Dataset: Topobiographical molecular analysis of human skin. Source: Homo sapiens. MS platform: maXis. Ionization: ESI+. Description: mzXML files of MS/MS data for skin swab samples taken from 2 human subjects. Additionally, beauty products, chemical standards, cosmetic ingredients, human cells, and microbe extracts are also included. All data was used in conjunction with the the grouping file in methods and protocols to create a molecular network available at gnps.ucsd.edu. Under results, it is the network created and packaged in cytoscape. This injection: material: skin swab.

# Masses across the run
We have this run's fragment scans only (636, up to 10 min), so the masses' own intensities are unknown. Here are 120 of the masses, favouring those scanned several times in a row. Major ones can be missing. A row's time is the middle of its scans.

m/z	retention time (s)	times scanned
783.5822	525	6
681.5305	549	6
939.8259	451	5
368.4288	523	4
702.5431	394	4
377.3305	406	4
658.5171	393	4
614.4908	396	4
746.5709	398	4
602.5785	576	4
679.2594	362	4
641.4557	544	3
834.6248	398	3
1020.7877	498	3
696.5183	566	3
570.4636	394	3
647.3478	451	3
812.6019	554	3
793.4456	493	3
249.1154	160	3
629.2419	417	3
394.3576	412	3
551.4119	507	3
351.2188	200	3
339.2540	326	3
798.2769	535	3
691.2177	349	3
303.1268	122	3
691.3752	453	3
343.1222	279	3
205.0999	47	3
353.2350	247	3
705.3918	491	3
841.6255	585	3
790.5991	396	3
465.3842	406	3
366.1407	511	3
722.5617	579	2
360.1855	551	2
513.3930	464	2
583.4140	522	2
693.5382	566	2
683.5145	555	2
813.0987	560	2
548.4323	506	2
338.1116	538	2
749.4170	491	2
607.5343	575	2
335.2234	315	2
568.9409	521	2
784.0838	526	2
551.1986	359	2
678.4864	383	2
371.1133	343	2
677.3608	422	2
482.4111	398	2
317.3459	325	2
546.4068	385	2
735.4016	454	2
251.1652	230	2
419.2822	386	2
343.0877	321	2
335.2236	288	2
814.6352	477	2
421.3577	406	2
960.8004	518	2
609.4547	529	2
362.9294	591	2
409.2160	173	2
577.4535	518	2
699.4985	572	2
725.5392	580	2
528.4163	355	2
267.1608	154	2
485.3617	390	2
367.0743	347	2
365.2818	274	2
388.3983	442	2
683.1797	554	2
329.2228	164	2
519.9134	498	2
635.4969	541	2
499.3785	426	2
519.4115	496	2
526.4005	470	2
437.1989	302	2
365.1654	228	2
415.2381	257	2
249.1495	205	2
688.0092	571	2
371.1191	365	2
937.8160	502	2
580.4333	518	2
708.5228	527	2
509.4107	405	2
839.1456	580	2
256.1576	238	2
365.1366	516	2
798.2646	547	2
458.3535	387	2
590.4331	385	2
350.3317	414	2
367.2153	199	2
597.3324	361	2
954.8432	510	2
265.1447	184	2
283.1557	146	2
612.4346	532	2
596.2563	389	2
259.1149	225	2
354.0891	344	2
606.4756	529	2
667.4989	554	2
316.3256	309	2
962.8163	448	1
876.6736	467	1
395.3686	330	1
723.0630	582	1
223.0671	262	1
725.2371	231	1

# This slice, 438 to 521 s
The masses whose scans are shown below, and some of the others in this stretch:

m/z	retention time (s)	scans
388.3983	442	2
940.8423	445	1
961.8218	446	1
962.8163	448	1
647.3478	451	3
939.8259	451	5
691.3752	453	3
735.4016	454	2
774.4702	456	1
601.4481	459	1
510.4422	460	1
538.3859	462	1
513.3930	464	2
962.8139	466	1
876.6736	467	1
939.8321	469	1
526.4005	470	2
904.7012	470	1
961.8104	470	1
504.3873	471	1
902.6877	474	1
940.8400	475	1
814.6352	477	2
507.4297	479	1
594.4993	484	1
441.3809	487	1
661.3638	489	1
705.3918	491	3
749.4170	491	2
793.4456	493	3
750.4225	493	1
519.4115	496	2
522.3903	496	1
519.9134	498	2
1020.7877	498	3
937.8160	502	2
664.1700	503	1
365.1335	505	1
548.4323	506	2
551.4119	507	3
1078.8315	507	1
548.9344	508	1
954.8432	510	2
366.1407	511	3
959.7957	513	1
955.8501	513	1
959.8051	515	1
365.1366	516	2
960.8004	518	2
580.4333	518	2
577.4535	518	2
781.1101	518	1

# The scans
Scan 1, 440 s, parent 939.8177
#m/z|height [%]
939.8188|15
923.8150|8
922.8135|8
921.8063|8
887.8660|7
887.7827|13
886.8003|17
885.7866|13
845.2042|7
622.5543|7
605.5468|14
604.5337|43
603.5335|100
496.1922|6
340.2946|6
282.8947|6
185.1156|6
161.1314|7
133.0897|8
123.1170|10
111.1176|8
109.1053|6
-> Ion formula probably C60H108NO6+. What was isolated is the M+1 isotope of that ion. Confidence 0.66.

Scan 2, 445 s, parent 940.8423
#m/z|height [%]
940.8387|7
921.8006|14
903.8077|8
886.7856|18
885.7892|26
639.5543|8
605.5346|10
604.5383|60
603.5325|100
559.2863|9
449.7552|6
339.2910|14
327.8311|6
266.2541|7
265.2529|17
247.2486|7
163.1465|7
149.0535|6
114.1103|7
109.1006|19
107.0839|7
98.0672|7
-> Ion formula probably C61H111O6+.

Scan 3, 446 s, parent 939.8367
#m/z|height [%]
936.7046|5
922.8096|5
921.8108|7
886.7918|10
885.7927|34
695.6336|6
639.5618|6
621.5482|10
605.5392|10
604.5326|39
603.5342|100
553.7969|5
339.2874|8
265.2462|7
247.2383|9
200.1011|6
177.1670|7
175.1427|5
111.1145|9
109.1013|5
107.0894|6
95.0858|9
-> Ion formula probably C61H111O6+.
Peaks:
- 95.0858: C7H11+
- 109.1013: C8H13+
- 111.1145: C8H15+
- 247.2383: C18H31+
- 339.2874: C21H39O3+
- 603.5342: C39H71O4+
- 621.5482: C39H73O5+
- 639.5618: C43H75O3+
- 695.6336: C47H83O3+
- 921.8108: C61H109O5+ (H2O lost)

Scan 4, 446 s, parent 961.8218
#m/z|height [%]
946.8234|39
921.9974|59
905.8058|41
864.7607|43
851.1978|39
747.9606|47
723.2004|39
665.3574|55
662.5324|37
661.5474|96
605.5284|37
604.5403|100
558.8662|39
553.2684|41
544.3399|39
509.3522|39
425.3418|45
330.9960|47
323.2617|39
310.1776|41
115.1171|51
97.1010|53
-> Ion formula probably C61H110NaO6+. Another ion of the same compound would help confirm this.

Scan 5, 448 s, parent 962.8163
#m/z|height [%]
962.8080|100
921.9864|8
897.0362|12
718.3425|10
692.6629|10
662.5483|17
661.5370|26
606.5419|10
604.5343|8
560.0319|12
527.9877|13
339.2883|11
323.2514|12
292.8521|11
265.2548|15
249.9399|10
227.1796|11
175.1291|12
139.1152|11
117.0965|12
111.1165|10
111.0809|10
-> Ion formula probably C62H108NO6+.

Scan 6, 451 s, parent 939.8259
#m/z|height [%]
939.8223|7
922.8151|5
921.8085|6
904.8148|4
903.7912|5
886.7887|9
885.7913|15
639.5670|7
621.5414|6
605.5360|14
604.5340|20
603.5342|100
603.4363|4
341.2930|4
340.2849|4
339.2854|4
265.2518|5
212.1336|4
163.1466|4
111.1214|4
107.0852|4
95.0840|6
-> Ion formula probably C61H111O6+.
Peaks:
- 95.0840: C7H11+
- 265.2518: C18H33O+
- 603.5342: C39H71O4+
- 621.5414: C39H73O5+
- 639.5670: C43H75O3+
- 939.8223: precursor

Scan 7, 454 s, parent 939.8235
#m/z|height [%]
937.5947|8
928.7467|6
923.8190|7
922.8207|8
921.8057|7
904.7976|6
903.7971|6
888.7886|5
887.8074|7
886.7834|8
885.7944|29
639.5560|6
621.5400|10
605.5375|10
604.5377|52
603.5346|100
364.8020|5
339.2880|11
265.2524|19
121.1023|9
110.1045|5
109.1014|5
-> Ion formula probably C57H111O9+. Confidence 0.73.
Peaks:
- 109.1014: C8H13+
- 121.1023: C9H13+
- 265.2524: C18H33O+
- 339.2880: C21H39O3+
- 621.5400: C39H73O5+
- 639.5560: C39H75O6+
- 885.7944: C57H105O6+ (3 H2O lost)
- 903.7971: C57H107O7+ (2 H2O lost)
- 921.8057: C57H109O8+ (H2O lost)

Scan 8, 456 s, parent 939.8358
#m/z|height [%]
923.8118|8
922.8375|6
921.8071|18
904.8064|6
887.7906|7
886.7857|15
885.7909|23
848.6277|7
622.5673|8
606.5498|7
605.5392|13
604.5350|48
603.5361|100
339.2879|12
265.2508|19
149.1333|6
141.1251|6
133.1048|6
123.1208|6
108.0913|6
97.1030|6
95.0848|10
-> Ion formula probably C61H111O6+.
Peaks:
- 95.0848: C7H11+
- 141.1251: C9H17O+
- 149.1333: C11H17+
- 265.2508: C18H33O+
- 339.2879: C21H39O3+
- 603.5361: C39H71O4+
- 923.8118: C60H107O6+ (CH4 lost)

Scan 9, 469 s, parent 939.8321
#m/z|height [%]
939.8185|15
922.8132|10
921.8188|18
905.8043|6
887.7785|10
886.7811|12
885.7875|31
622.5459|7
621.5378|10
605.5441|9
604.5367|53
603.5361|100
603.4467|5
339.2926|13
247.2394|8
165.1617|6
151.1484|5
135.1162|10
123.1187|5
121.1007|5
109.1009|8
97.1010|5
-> Ion formula probably C61H111O6+.
Peaks:
- 97.1010: C7H13+
- 109.1009: C8H13+
- 121.1007: C9H13+
- 135.1162: C10H15+
- 151.1484: C11H19+
- 165.1617: C12H21+
- 247.2394: C18H31+
- 603.5361: C39H71O4+
- 605.5441: C39H73O4+
- 621.5378: C39H73O5+
- 885.7875: C57H105O6+ (C4H6 lost)
- 887.7785: C60H103O4+
- 921.8188: C61H109O5+ (H2O lost)

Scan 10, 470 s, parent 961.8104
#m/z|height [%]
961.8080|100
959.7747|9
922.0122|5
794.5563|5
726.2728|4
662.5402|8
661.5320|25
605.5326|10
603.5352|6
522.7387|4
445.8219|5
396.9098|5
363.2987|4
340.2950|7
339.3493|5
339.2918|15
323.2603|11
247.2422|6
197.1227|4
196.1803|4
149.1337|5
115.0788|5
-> Ion formula probably C61H110NaO6+. Another ion of the same compound would help confirm this.

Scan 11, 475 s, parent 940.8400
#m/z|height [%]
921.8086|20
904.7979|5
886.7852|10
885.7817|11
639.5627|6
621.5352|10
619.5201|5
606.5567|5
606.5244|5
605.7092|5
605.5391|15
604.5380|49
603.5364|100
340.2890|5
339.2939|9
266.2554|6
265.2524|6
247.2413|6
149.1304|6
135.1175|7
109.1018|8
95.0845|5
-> Ion C60H110NO6+, likely [M+NH4]+ of C60H106O6; structure open. Confidence 0.75. Class: Glycerolipids.
Peaks:
- 95.0845: C7H11+
- 109.1018: C8H13+
- 135.1175: C10H15+
- 149.1304: C11H17+
- 247.2413: C18H31+
- 265.2524: C18H33O+
- 603.5364: C39H71O4+
- 606.5567: C42H72NO+
- 619.5201: C39H71O5+
- 621.5352: C39H73O5+
- 639.5627: C43H75O3+
- 885.7817: C57H105O6+ (C3H5N lost)
- 886.7852: C56H104NO6+ (C4H6 lost)
- 904.7979: C60H106NO4+ (2 H2O lost)

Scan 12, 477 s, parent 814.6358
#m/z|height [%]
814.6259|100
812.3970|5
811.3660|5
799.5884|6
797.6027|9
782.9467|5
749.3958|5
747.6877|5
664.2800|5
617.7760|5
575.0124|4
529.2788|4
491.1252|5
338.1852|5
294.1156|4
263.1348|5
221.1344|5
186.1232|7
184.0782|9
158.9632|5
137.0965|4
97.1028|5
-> A weak lead: PC 38:2, C46H88NO8P, [M+H]+.

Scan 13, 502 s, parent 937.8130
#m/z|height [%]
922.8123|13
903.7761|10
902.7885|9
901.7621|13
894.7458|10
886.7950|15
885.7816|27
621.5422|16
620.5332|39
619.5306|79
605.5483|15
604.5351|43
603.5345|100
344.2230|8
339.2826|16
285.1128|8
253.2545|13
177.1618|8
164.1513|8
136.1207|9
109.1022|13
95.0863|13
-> Ion formula probably C61H109O6+. Another ion of the same compound would help confirm this. Confidence 0.58.
Peaks:
- 95.0863: C7H11+
- 109.1022: C8H13+
- 177.1618: C13H21+
- 285.1128: C17H17O4+
- 603.5345: C39H71O4+
- 605.5483: C39H73O4+
- 619.5306: C39H71O5+
- 621.5422: C39H73O5+
- 885.7816: C57H105O6+ (C4H4 lost)
- 903.7761: C60H103O5+

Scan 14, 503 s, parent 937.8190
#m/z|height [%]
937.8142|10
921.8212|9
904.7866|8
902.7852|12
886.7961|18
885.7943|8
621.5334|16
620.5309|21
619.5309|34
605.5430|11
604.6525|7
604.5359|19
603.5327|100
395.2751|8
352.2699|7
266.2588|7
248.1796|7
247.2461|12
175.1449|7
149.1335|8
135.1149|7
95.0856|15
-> Ion formula probably C61H109O6+. Confidence 0.60.
Peaks:
- 95.0856: C7H11+
- 135.1149: C10H15+
- 149.1335: C11H17+
- 603.5327: C39H71O4+
- 605.5430: C39H73O4+
- 619.5309: C39H71O5+
- 937.8142: precursor

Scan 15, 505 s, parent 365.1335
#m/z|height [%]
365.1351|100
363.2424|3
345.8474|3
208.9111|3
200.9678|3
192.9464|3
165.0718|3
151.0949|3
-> Ion formula probably C20H22NaO5+. Another ion of the same compound would help confirm this.

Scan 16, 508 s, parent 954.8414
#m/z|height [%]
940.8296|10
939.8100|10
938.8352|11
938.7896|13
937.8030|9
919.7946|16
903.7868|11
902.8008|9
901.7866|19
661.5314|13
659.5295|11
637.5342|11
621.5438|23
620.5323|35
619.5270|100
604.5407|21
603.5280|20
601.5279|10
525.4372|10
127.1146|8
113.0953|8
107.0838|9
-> Ion formula probably C61H112NO6+.
Peaks:
- 107.0838: C8H11+
- 113.0953: C7H13O+
- 603.5280: C39H71O4+
- 619.5270: C39H71O5+
- 621.5438: C39H73O5+
- 637.5342: C39H73O6+
- 661.5314: C41H73O6+
- 940.8296: C60H110NO6+ (CH2 lost)

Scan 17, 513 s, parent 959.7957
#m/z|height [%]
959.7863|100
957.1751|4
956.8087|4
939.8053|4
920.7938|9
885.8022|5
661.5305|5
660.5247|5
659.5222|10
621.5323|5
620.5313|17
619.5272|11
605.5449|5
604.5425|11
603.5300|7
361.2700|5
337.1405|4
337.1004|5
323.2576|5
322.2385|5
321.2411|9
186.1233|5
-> Ion formula probably C61H108NaO6+.

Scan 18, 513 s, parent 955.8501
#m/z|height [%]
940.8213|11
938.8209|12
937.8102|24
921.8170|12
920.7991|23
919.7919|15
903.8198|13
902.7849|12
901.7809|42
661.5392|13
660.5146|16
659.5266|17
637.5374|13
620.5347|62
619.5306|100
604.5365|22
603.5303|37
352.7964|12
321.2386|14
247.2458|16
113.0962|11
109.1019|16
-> Ion formula probably C61H112NO6+. What was isolated is the M+1 isotope of that ion. Confidence 0.74.

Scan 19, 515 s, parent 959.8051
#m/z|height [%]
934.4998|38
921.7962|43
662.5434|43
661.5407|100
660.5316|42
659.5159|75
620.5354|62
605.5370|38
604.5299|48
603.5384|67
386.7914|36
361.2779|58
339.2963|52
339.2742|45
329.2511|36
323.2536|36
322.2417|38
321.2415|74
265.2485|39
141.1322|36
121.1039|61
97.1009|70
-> Ion formula probably C61H108NaO6+.
Peaks:
- 97.1009: C7H13+
- 921.7962: C60H105O6+ (CH3Na lost)

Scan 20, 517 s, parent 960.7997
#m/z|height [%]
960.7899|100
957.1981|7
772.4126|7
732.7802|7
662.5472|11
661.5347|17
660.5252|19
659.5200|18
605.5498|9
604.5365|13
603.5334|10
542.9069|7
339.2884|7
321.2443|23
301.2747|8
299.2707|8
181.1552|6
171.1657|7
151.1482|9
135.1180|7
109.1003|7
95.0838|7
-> Ion formula probably C62H106NO6+. Confidence 0.56.
Peaks:
- 95.0838: C7H11+
- 109.1003: C8H13+
- 151.1482: C11H19+
- 299.2707: C22H35+
- 339.2884: C21H39O3+
- 603.5334: C39H71O4+
- 604.5365: C42H70NO+
- 605.5498: C39H73O4+
- 659.5200: C41H71O6+
- 660.5252: C44H70NO3+
- 661.5347: C41H73O6+
- 662.5472: C44H72NO3+
- 960.7899: precursor

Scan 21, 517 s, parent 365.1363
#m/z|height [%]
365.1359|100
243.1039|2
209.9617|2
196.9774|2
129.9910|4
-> Ion formula probably C20H22NaO5+. This scan alone may not settle the call.

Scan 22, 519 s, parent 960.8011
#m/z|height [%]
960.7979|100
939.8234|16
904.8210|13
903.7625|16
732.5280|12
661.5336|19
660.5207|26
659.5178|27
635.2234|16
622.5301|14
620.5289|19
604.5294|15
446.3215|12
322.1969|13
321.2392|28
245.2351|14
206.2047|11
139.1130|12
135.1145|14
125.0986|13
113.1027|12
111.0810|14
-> Ion formula probably C62H106NO6+. Confidence 0.63.
Peaks:
- 111.0810: C7H11O+
- 135.1145: C10H15+
- 321.2392: C20H33O3+
- 322.1969: C18H28NO4+
- 446.3215: C27H44NO4+
- 604.5294: C38H70NO4+
- 659.5178: C41H71O6+
- 660.5207: C40H70NO6+
- 661.5336: C41H73O6+
- 960.7979: precursor

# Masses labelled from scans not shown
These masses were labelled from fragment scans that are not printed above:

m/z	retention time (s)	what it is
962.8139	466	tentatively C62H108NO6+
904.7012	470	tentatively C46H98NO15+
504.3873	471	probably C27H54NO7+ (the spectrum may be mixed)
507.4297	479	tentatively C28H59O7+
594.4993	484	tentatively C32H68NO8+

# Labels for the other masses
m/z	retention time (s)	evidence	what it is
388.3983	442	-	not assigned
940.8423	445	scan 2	perhaps an isotope peak of C61H111O6+
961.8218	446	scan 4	tentatively C61H110NaO6+
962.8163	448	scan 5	tentatively C62H108NO6+
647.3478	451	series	likely an ethoxylated polymer, in a series with steps of C2H4O
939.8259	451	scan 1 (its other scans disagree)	perhaps an isotope peak of C60H108NO6+
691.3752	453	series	likely an ethoxylated polymer, in a series with steps of C2H4O
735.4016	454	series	likely an ethoxylated polymer, in a series with steps of C2H4O
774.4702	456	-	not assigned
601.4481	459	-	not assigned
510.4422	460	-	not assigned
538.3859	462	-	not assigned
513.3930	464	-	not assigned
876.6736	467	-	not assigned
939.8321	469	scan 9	tentatively C61H111O6+
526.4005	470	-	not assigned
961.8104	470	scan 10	tentatively C61H110NaO6+
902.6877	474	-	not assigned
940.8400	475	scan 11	probably C60H106O6 [M+NH4]+
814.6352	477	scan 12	tentatively PC 38:2, C46H88NO8P [M+H]+
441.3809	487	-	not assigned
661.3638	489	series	likely an ethoxylated polymer, in a series with steps of C2H4O
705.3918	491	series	likely an ethoxylated polymer, in a series with steps of C2H4O
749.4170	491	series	likely an ethoxylated polymer, in a series with steps of C2H4O
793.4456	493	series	likely an ethoxylated polymer, in a series with steps of C2H4O
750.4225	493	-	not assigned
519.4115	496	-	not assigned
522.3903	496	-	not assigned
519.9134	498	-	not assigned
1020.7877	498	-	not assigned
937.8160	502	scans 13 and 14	tentatively C61H109O6+
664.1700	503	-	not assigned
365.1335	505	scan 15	tentatively C20H22NaO5+
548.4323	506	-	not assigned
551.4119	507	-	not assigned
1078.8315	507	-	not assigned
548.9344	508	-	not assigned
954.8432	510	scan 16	tentatively C61H112NO6+
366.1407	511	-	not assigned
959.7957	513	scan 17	tentatively C61H108NaO6+
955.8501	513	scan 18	perhaps an isotope peak of C61H112NO6+
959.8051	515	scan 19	tentatively C61H108NaO6+
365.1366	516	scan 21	tentatively C20H22NaO5+
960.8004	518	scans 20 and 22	tentatively C62H106NO6+
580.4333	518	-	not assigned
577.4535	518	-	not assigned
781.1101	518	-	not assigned